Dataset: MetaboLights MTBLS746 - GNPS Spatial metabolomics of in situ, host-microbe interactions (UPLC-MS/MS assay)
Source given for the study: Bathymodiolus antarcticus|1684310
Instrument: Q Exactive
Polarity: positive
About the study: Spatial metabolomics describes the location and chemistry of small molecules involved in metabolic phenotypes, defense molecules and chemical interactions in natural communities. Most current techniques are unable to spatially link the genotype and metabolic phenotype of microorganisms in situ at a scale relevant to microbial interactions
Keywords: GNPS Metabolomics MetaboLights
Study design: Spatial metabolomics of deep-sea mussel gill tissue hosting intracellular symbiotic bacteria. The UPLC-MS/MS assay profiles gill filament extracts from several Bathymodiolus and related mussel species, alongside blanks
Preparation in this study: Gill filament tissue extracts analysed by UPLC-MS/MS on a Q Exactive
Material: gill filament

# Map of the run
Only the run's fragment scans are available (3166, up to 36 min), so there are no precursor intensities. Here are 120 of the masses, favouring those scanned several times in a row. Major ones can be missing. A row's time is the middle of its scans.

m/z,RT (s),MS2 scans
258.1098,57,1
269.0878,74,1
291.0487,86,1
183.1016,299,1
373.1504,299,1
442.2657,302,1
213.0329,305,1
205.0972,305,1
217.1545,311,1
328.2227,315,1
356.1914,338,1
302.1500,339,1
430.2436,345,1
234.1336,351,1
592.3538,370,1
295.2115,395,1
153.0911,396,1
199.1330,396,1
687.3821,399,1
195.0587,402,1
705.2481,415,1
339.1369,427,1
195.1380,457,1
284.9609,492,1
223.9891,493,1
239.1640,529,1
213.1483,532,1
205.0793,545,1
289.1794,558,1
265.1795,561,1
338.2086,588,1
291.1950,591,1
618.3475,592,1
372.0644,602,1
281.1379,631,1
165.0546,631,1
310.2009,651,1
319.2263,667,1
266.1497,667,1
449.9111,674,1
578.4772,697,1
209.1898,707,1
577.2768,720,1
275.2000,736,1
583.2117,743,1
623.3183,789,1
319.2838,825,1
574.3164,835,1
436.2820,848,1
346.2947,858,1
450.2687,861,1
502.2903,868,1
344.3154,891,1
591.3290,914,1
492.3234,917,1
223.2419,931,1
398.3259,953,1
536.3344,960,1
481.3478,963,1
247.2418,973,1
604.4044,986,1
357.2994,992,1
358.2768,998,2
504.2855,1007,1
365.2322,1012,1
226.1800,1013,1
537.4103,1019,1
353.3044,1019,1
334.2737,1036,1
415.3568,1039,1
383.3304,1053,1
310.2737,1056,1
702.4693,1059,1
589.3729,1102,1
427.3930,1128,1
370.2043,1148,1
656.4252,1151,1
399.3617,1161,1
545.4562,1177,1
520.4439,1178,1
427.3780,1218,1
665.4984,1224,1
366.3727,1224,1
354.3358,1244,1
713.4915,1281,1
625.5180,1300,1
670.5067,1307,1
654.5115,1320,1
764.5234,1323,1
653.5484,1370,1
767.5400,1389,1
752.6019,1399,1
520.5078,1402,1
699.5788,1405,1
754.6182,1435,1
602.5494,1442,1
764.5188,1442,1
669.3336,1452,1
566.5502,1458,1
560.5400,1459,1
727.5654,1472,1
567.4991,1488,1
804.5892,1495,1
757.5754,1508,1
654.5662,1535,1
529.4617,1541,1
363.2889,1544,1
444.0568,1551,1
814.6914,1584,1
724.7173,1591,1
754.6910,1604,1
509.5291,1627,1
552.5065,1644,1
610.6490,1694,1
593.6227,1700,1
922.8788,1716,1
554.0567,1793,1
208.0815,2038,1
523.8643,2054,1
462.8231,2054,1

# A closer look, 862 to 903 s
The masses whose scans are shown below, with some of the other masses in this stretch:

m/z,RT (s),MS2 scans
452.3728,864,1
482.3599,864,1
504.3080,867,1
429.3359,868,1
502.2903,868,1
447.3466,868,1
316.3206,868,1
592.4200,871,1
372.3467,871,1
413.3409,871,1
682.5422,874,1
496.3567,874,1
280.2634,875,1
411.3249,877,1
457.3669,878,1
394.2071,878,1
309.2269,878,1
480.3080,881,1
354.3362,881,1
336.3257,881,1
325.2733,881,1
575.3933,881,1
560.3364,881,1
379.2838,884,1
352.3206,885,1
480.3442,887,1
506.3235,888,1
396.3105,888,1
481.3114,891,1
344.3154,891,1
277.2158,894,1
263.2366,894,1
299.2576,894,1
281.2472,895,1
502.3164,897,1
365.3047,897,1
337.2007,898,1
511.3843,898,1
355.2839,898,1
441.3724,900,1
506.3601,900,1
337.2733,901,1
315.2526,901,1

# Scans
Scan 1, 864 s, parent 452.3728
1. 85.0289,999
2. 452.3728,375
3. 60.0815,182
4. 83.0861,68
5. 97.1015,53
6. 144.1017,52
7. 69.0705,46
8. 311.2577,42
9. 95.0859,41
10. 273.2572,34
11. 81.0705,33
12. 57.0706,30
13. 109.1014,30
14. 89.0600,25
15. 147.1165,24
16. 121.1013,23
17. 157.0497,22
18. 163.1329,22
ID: Ion formula C27H50NO4+; adduct and structure open. Likely class: Fatty Acyls.
Peak assignments:
- 452.3728 precursor
- 144.1017 C7H14NO2+
- 97.1015 C7H13+
- 95.0859 C7H11+
- 85.0289 C4H5O2+
- 83.0861 C6H11+
- 69.0705 C5H9+
- 60.0815 C3H10N+

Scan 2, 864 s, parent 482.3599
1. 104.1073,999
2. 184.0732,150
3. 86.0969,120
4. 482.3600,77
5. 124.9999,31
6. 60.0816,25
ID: Lipid LPC O-16:0 (C24H52NO6P, [M+H]+), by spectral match. The spectrum gives chain length, not branching or attachment site. Class: ether lysophosphatidylcholine.
Peak assignments:
- 482.3600 precursor
- 184.0732 C5H15NO4P+
- 124.9999 C2H6O4P+
- 104.1073 C5H14NO+
- 86.0969 C5H12N+
- 60.0816 C3H10N+

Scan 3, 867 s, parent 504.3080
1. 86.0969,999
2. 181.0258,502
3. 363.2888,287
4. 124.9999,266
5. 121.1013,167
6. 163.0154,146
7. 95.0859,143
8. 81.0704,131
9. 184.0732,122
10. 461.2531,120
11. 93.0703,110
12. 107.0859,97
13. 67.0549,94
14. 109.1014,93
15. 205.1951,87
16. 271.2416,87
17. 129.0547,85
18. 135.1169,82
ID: Ion formula C25H47NO7P+; adduct and structure open. Likely class: Glycerophospholipids.
Peak assignments:
- 205.1951 C15H25+
- 184.0732 C5H15NO4P+
- 181.0258 C5H10O5P+
- 163.0154 C5H8O4P+
- 135.1169 C10H15+
- 129.0547 C6H9O3+
- 124.9999 C2H6O4P+
- 121.1013 C9H13+
- 109.1014 C8H13+
- 107.0859 C8H11+
- 95.0859 C7H11+
- 93.0703 C7H9+
- 86.0969 C5H12N+
- 81.0704 C6H9+
- 67.0549 C5H7+

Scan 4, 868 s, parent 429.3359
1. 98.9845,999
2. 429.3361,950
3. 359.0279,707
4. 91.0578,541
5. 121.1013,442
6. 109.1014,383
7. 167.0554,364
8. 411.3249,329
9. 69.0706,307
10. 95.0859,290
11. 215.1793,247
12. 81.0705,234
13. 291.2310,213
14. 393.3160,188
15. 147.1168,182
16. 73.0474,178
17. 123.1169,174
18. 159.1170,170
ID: Likely formula C28H44O3 ([M+H]+, ion C28H45O3+). Likely class: Steroids and steroid derivatives.
Peak assignments:
- 429.3361 precursor
- 393.3160 C28H41O+ (loss of 2 H2O)
- 215.1793 C16H23+
- 159.1170 C12H15+
- 147.1168 C11H15+
- 123.1169 C9H15+
- 121.1013 C9H13+
- 109.1014 C8H13+
- 95.0859 C7H11+
- 81.0705 C6H9+
- 69.0706 C5H9+

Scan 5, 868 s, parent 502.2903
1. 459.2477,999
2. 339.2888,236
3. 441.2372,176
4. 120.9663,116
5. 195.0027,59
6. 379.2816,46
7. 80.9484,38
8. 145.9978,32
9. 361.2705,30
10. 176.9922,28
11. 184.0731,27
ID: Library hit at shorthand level: LPE 18:1 | C23H46NO7P | [M+Na]+. Class: lysophosphatidylethanolamine.
Peak assignments:
- 379.2816 C21H40NaO4+
- 339.2888 C19H40NaO3+
- 195.0027 C3H9NaO6P+
- 176.9922 C3H7NaO5P+
- 145.9978 C2H6NNaO3P+

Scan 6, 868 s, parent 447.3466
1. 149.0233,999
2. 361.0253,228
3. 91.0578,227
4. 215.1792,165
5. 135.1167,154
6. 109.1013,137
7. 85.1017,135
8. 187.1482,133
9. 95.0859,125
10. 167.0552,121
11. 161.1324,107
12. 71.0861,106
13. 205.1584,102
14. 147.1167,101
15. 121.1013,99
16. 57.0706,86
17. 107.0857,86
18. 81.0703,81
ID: Likely formula C28H46O4 ([M+H]+, ion C28H47O4+).
Ranked candidates for C28H46O4 [M+H]+:
- 0.25 CC(CCC(=O)OCC=CCO)C1CCC2C3CCC4CC(O)CCC4(C)C3CCC12C
- 0.17 CC(CCC(=O)OC(C)(C)C)C1CCC2C3C(O)CC4CC(=O)CCC4(C)C3CCC12C
- 0.58 other
Peak assignments:
- 215.1792 C16H23+
- 205.1584 C14H21O+
- 187.1482 C14H19+
- 161.1324 C12H17+
- 149.0233 C8H5O3+
- 147.1167 C11H15+
- 135.1167 C10H15+
- 121.1013 C9H13+
- 109.1013 C8H13+
- 107.0857 C8H11+
- 95.0859 C7H11+
- 85.1017 C6H13+
- 81.0703 C6H9+
- 71.0861 C5H11+
- 57.0706 C4H9+

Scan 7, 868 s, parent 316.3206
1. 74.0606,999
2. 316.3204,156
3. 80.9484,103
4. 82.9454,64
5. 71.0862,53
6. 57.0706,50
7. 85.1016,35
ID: Likely formula C19H41NO2 ([M+H]+, ion C19H42NO2+).
Peak assignments:
- 316.3204 precursor
- 74.0606 C3H8NO+
- 71.0862 C5H11+
- 57.0706 C4H9+

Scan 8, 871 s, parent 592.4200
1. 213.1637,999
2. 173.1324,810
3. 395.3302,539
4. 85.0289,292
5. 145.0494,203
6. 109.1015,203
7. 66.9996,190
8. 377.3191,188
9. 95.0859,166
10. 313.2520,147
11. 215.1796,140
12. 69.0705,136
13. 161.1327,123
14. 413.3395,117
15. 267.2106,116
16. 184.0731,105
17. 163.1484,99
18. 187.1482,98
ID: Likely formula C34H54O7 ([M+NH4]+, ion C34H58NO7+). Likely class: Steroids and steroid derivatives.
Peak assignments:
- 267.2106 C20H27+
- 215.1796 C16H23+
- 213.1637 C16H21+
- 187.1482 C14H19+
- 173.1324 C13H17+
- 163.1484 C12H19+
- 161.1327 C12H17+
- 145.0494 C6H9O4+
- 109.1015 C8H13+
- 95.0859 C7H11+
- 85.0289 C4H5O2+
- 69.0705 C5H9+

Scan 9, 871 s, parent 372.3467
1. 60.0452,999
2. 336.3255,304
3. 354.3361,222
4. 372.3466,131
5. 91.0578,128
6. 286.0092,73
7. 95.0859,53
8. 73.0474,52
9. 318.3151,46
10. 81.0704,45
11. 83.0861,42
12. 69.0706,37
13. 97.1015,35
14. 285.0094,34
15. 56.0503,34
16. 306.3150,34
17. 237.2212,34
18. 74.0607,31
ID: Likely formula C22H45NO3 ([M+H]+, ion C22H46NO3+).
Peak assignments:
- 372.3466 precursor
- 95.0859 C7H11+
- 83.0861 C6H11+
- 81.0704 C6H9+
- 60.0452 C2H6NO+

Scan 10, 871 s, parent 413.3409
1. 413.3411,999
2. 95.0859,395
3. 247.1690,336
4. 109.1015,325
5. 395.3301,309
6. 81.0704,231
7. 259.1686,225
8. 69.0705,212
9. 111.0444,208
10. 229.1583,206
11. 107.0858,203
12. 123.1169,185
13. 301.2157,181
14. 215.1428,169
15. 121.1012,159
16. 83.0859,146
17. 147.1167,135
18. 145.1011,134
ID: Ion formula C28H45O2+; adduct and structure open.
Ranked candidates:
- 0.19 1alpha-hydroxyvitamin D2, C=C1C(=CC=C2CCCC3(C)C2CCC3C(C)C=CC(C)C(C)C)CC(O)CC1O as [M+H]+
- 0.06 3beta-Hydroxy-5alpha-cholest-7-ene-4alpha-carboxylate, CC(C)CCCC(C)C1CCC2C3=CCC4C(C(=O)O)C(O)CCC4(C)C3CCC21C as [M+H-H2O]+
- 0.75 other
Peak assignments:
- 413.3411 precursor
- 247.1690 C16H23O2+
- 229.1583 C16H21O+
- 215.1428 C15H19O+
- 147.1167 C11H15+
- 145.1011 C11H13+
- 123.1169 C9H15+
- 121.1012 C9H13+
- 111.0444 C6H7O2+
- 109.1015 C8H13+
- 107.0858 C8H11+
- 95.0859 C7H11+
- 83.0859 C6H11+
- 81.0704 C6H9+
- 69.0705 C5H9+

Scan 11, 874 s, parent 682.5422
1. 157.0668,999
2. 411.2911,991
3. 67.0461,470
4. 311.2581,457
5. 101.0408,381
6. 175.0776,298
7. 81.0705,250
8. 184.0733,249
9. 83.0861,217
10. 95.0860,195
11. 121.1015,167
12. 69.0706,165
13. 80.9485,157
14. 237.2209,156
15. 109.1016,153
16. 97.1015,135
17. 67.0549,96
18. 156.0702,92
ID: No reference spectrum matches. Formula: undetermined. By mass alone: 121.1015 C9H13+, 109.1016 C8H13+, 97.1015 C7H13+, 95.0860 C7H11+, 83.0861 C6H11+, 81.0705 C6H9+.

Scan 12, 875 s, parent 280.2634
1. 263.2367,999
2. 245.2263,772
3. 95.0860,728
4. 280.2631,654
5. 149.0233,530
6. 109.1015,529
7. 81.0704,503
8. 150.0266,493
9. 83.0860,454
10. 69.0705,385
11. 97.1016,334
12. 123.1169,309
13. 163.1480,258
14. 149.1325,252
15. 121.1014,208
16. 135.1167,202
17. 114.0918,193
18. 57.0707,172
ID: Ion formula C18H34NO+; adduct and structure open.
Peak assignments:
- 280.2631 precursor
- 263.2367 C18H31O+ (loss of NH3)
- 245.2263 C18H29+ (loss of H2O + NH3)
- 163.1480 C12H19+
- 149.1325 C11H17+
- 135.1167 C10H15+
- 123.1169 C9H15+
- 121.1014 C9H13+
- 114.0918 C6H12NO+
- 109.1015 C8H13+
- 97.1016 C7H13+
- 95.0860 C7H11+
- 83.0860 C6H11+
- 81.0704 C6H9+
- 69.0705 C5H9+
- 57.0707 C4H9+

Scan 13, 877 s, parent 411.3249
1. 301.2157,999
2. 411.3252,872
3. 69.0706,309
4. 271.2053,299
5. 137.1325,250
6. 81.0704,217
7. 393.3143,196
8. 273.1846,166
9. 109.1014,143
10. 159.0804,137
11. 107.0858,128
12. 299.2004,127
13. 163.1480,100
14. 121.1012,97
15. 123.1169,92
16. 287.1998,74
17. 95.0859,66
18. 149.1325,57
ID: Likely formula C28H42O2 ([M+H]+, ion C28H43O2+).
Peak assignments:
- 411.3252 precursor
- 299.2004 C20H27O2+
- 273.1846 C18H25O2+
- 271.2053 C19H27O+
- 163.1480 C12H19+
- 159.0804 C11H11O+
- 149.1325 C11H17+
- 137.1325 C10H17+
- 123.1169 C9H15+
- 121.1012 C9H13+
- 109.1014 C8H13+
- 107.0858 C8H11+
- 95.0859 C7H11+
- 81.0704 C6H9+
- 69.0706 C5H9+

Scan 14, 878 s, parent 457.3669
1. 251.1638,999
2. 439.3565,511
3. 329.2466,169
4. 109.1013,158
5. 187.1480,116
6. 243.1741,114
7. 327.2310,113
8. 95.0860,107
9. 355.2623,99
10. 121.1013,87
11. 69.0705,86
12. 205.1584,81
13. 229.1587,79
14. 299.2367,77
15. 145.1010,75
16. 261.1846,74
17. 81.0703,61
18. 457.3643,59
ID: Likely formula C30H48O3 ([M+H]+, ion C30H49O3+).
Ranked candidates for C30H48O3 [M+H]+:
- 0.05 kansenonol, CC(CC=CC(C)(C)O)C1CCC2(C)C3=C(CCC12C)C1(C)CCC(O)C(C)(C)C1CC3=O
- 0.05 CC(C)=CCCC(C)C1CCC2(C)C3=C(C(=O)CC12C)C1(C)CCC(O)C(C)(C)C1CC3O
- 0.04 CC(C)=CCC(O)C(C)C1CCC2(C)C3C(=O)CC4C(C)(CCC(O)C4(C)C)C3=CCC12C
- 0.86 other
Peak assignments:
- 457.3643 precursor
- 299.2367 C21H31O+
- 261.1846 C17H25O2+
- 251.1638 C15H23O3+
- 243.1741 C17H23O+
- 229.1587 C16H21O+
- 205.1584 C14H21O+
- 187.1480 C14H19+
- 145.1010 C11H13+
- 121.1013 C9H13+
- 109.1013 C8H13+
- 95.0860 C7H11+
- 81.0703 C6H9+
- 69.0705 C5H9+

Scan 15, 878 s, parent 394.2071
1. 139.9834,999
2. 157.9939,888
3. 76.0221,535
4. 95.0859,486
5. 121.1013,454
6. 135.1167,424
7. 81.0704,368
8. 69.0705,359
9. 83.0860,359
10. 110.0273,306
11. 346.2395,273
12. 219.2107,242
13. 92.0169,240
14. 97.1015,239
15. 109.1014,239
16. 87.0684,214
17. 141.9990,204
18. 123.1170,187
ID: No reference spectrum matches. Formula: undetermined. By mass alone: 135.1167 C10H15+, 123.1170 C9H15+, 121.1013 C9H13+, 109.1014 C8H13+, 97.1015 C7H13+, 95.0859 C7H11+, 83.0860 C6H11+, 81.0704 C6H9+, 69.0705 C5H9+.

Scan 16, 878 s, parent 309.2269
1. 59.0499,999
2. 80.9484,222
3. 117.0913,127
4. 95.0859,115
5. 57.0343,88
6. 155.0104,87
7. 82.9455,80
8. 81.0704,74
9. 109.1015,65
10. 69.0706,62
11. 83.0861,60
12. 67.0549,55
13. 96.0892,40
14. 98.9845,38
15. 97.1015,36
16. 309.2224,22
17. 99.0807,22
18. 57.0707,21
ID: Likely formula C15H32O6 ([M+H]+, ion C15H33O6+). Likely class: Organooxygen compounds.
Peak assignments:
- 117.0913 C6H13O2+
- 109.1015 C8H13+
- 95.0859 C7H11+
- 83.0861 C6H11+
- 81.0704 C6H9+
- 69.0706 C5H9+
- 67.0549 C5H7+
- 59.0499 C3H7O+
- 57.0343 C3H5O+

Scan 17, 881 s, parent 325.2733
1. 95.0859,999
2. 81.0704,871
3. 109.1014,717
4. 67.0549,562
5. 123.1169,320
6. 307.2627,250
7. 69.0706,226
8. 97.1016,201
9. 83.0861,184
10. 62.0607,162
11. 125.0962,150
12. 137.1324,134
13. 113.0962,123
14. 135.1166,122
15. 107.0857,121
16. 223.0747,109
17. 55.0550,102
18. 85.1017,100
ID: Ion formula C20H37O3+; adduct and structure open.
Peak assignments:
- 137.1324 C10H17+
- 135.1166 C10H15+
- 125.0962 C8H13O+
- 123.1169 C9H15+
- 113.0962 C7H13O+
- 109.1014 C8H13+
- 107.0857 C8H11+
- 97.1016 C7H13+
- 95.0859 C7H11+
- 85.1017 C6H13+
- 83.0861 C6H11+
- 81.0704 C6H9+
- 69.0706 C5H9+
- 67.0549 C5H7+
- 55.0550 C4H7+

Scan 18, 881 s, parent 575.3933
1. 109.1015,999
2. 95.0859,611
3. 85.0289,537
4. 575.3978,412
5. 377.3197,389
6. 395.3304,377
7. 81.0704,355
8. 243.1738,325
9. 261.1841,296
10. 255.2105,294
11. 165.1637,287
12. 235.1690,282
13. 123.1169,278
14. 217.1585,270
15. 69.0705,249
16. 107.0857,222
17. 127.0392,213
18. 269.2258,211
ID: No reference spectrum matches. Formula: undetermined. Neutral losses: C6H12O6 to 395.3304. By mass alone: 165.1637 C12H21+, 127.0392 C6H7O3+, 123.1169 C9H15+, 109.1015 C8H13+, 107.0857 C8H11+, 95.0859 C7H11+, 85.0289 C4H5O2+, 81.0704 C6H9+, 69.0705 C5H9+.

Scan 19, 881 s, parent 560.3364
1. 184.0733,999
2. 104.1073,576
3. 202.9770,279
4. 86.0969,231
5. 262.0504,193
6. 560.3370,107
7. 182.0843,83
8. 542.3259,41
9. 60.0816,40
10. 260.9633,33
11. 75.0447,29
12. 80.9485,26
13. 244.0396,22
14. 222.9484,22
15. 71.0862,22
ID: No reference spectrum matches. Formula: undetermined. By mass alone: 104.1073 C5H14NO+, 86.0969 C5H12N+.

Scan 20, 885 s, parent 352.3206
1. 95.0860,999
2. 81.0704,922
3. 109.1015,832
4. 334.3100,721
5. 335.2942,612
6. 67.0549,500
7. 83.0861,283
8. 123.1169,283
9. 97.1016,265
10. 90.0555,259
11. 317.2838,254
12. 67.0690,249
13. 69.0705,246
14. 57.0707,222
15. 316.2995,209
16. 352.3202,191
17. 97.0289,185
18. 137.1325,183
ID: Ion formula C22H42NO2+; adduct and structure open.
Peak assignments:
- 352.3202 precursor
- 335.2942 C22H39O2+ (loss of NH3)
- 317.2838 C22H37O+ (loss of H2O + NH3)
- 137.1325 C10H17+
- 123.1169 C9H15+
- 109.1015 C8H13+
- 97.1016 C7H13+
- 97.0289 C5H5O2+
- 95.0860 C7H11+
- 83.0861 C6H11+
- 81.0704 C6H9+
- 69.0705 C5H9+
- 67.0549 C5H7+
- 57.0707 C4H9+

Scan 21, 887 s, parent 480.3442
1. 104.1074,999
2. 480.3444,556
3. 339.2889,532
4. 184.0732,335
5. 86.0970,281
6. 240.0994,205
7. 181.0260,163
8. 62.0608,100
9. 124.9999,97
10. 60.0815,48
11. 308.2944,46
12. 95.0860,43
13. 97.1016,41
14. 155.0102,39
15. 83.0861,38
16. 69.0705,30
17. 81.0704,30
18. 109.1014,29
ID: Likely formula C24H50NO6P ([M+H]+, ion C24H51NO6P+). Likely class: Glycerophospholipids.
Peak assignments:
- 480.3444 precursor
- 240.0994 C8H19NO5P+
- 184.0732 C5H15NO4P+
- 181.0260 C5H10O5P+
- 124.9999 C2H6O4P+
- 104.1074 C5H14NO+
- 97.1016 C7H13+
- 95.0860 C7H11+
- 86.0970 C5H12N+
- 62.0608 C2H8NO+
- 60.0815 C3H10N+

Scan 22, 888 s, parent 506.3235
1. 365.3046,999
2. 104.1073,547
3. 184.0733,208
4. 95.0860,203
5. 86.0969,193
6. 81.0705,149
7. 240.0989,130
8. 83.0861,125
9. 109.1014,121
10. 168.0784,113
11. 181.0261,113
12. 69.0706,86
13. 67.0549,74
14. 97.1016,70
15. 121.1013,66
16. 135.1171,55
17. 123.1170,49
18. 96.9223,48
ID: Ion formula C25H49NO7P+; adduct and structure open.
Peak assignments:
- 184.0733 C5H15NO4P+
- 181.0261 C5H10O5P+
- 168.0784 C5H15NO3P+
- 135.1171 C10H15+
- 123.1170 C9H15+
- 121.1013 C9H13+
- 109.1014 C8H13+
- 104.1073 C5H14NO+
- 97.1016 C7H13+
- 95.0860 C7H11+
- 86.0969 C5H12N+
- 83.0861 C6H11+
- 81.0705 C6H9+
- 69.0706 C5H9+
- 67.0549 C5H7+

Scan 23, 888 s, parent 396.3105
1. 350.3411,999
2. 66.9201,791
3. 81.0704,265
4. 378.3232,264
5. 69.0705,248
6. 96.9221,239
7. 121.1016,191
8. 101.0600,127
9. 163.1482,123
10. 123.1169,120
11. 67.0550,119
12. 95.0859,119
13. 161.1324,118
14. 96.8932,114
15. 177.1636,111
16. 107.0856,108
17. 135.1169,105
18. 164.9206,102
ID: Best ion formula, uncertain: C23H42NO4+.

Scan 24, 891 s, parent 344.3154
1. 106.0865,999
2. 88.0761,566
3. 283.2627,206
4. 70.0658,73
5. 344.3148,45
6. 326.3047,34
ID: Likely N,N-bis(2-hydroxyethyl)hexadecanamide, CCCCCCCCCCCCCCCC(=O)N(CCO)CCO or a close isomer (C20H41NO3, [M+H]+). Likely class: Fatty Acyls.
Peak assignments:
- 344.3148 precursor
- 106.0865 C4H12NO2+
- 88.0761 C4H10NO+
- 70.0658 C4H8N+

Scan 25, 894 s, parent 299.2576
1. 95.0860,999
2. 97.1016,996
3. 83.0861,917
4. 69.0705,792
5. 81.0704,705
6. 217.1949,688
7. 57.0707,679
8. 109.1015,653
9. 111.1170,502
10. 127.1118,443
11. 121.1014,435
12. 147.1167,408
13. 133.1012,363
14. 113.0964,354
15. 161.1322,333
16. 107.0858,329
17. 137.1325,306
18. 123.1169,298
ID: Ion formula C18H35O3+; adduct and structure open.
Peak assignments:
- 217.1949 C16H25+
- 161.1322 C12H17+
- 147.1167 C11H15+
- 137.1325 C10H17+
- 133.1012 C10H13+
- 127.1118 C8H15O+
- 123.1169 C9H15+
- 121.1014 C9H13+
- 113.0964 C7H13O+
- 111.1170 C8H15+
- 109.1015 C8H13+
- 107.0858 C8H11+
- 97.1016 C7H13+
- 95.0860 C7H11+
- 83.0861 C6H11+
- 81.0704 C6H9+
- 69.0705 C5H9+
- 57.0707 C4H9+

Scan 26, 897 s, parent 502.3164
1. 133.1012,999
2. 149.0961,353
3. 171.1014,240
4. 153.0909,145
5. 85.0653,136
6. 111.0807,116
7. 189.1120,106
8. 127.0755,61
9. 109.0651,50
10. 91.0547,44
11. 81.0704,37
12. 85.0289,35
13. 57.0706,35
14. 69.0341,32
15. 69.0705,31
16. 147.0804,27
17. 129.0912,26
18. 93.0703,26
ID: [M+NH4]+ of C29H40O6, probably CCCc1ccc(C2OC(C(O)CO)C3OC(c4ccc(CCC)cc4)OC(CCC)C3O2)cc1. Likely class: Benzene and substituted derivatives.
Ranked candidates for C29H40O6 [M+NH4]+:
- 0.81 CCCc1ccc(C2OC(C(O)CO)C3OC(c4ccc(CCC)cc4)OC(CCC)C3O2)cc1
- 0.19 other
Peak assignments:
- 189.1120 C9H17O4+
- 171.1014 C9H15O3+
- 153.0909 C9H13O2+
- 149.0961 C10H13O+
- 133.1012 C10H13+
- 127.0755 C7H11O2+
- 111.0807 C7H11O+
- 109.0651 C7H9O+
- 91.0547 C7H7+ benzyl/tropylium
- 85.0653 C5H9O+

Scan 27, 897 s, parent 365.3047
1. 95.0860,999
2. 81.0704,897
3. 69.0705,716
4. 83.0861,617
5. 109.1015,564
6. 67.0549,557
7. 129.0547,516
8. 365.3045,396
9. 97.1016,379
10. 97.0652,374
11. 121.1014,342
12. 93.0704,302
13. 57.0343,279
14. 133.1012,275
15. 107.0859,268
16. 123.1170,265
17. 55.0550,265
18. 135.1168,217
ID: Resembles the [M+H-H2O]+ spectrum of FA 18:1;O2 (m/z 297.2424); the precursor differs by +C5H8. Ion formula C23H41O3+. The formula is firmer than the structure.
Peak assignments:
- 365.3045 precursor
- 135.1168 C10H15+
- 133.1012 C10H13+
- 123.1170 C9H15+
- 121.1014 C9H13+
- 109.1015 C8H13+
- 107.0859 C8H11+
- 97.1016 C7H13+
- 97.0652 C6H9O+
- 95.0860 C7H11+
- 93.0704 C7H9+
- 83.0861 C6H11+
- 81.0704 C6H9+
- 69.0705 C5H9+
- 67.0549 C5H7+
- 57.0343 C3H5O+
- 55.0550 C4H7+

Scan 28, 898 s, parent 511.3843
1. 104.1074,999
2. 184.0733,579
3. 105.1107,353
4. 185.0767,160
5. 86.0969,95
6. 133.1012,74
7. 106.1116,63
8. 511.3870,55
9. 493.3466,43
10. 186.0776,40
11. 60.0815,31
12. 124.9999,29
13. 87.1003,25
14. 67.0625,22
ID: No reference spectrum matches. Formula: undetermined. By mass alone: 133.1012 C10H13+, 104.1074 C5H14NO+, 86.0969 C5H12N+.

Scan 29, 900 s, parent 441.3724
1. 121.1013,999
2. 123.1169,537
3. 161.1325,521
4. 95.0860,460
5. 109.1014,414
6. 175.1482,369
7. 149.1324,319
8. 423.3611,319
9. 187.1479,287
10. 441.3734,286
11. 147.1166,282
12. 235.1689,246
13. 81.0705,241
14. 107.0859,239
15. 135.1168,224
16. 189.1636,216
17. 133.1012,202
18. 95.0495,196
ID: Ion formula C30H49O2+; adduct and structure open. Likely class: Prenol lipids.
Peak assignments:
- 441.3734 precursor
- 235.1689 C15H23O2+
- 189.1636 C14H21+
- 187.1479 C14H19+
- 175.1482 C13H19+
- 161.1325 C12H17+
- 149.1324 C11H17+
- 147.1166 C11H15+
- 135.1168 C10H15+
- 133.1012 C10H13+
- 123.1169 C9H15+
- 121.1013 C9H13+
- 109.1014 C8H13+
- 107.0859 C8H11+
- 95.0860 C7H11+
- 95.0495 C6H7O+
- 81.0705 C6H9+

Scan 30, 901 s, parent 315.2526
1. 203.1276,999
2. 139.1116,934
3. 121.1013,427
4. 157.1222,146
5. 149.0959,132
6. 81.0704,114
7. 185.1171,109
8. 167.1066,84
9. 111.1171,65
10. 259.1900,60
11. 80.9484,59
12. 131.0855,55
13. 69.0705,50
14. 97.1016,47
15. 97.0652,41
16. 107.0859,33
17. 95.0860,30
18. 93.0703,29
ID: Dibutyl sebacate, C18H34O4, [M+H]+, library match (level 2). SMILES CCCCOC(=O)CCCCCCCCC(=O)OCCCC. Class: Lipids and lipid-like molecules / Fatty Acyls.
Peak assignments:
- 259.1900 C14H27O4+ (*OC(=O)CCCCCCCCC(=O)OCCCC)
- 203.1276 C10H19O4+
- 185.1171 C10H17O3+
- 167.1066 C10H15O2+
- 157.1222 C9H17O2+ (*CCCCC(=O)OCCCC)
- 149.0959 C10H13O+
- 139.1116 C9H15O+
- 131.0855 C10H11+
- 121.1013 C9H13+
- 111.1171 C8H15+
- 107.0859 C8H11+
- 97.1016 C7H13+
- 97.0652 C6H9O+
- 95.0860 C7H11+
- 93.0703 C7H9+
- 81.0704 C6H9+
- 69.0705 C5H9+

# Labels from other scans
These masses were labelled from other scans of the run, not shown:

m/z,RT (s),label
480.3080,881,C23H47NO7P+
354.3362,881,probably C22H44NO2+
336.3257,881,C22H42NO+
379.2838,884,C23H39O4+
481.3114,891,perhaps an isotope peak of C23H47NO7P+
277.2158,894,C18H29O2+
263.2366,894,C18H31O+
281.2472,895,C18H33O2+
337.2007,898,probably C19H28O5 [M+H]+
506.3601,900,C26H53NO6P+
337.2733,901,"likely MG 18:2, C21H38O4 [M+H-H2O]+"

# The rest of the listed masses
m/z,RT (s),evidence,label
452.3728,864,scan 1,C27H50NO4+
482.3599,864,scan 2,"putatively LPC O-16:0, C24H52NO6P [M+H]+"
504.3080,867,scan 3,C25H47NO7P+
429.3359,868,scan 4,probably C28H44O3 [M+H]+
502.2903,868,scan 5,"putatively LPE 18:1, C23H46NO7P [M+Na]+"
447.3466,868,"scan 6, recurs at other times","probably C28H46O4 [M+H]+ (perhaps background, or a peak's tail)"
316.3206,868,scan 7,probably C19H41NO2 [M+H]+
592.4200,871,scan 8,probably C34H54O7 [M+NH4]+
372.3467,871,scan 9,probably C22H45NO3 [M+H]+
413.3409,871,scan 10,C28H45O2+
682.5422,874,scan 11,unknown
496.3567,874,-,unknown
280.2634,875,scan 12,C18H34NO+
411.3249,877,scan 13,probably C28H42O2 [M+H]+
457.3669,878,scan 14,probably C30H48O3 [M+H]+
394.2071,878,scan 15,unknown
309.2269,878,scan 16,probably C15H32O6 [M+H]+
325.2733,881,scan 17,C20H37O3+
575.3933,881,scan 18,unknown
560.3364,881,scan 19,unknown
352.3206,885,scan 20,C22H42NO2+
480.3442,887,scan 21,probably C24H50NO6P [M+H]+
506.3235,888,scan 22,C25H49NO7P+
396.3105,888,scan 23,tentatively C23H42NO4+
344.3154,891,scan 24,"likely N,N-bis(2-hydroxyethyl)hexadecanamide or an isomer, C20H41NO3 [M+H]+, usually a lab contaminant"
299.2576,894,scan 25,C18H35O3+
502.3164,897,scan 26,"likely CCCc1ccc(C2OC(C(O)CO)C3OC(c4ccc(CCC)cc4)OC(CCC)C3O2)cc1, C29H40O6 [M+NH4]+"
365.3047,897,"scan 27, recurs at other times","C23H41O3+ (perhaps background, or a peak's tail)"
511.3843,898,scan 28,unknown
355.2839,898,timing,probably [M+H]+ of the molecule that gives 337.2733 (likely MG 18:2)
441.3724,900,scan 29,C30H49O2+
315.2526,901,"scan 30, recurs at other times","putatively Dibutyl sebacate, C18H34O4 [M+H]+, usually a lab contaminant (perhaps background, or a peak's tail)"

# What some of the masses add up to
- At 901 s, 2 masses probably come from one molecule, likely MG 18:2 (C21H38O4): 337.2733 [M+H-H2O]+ and 355.2839 [M+H]+.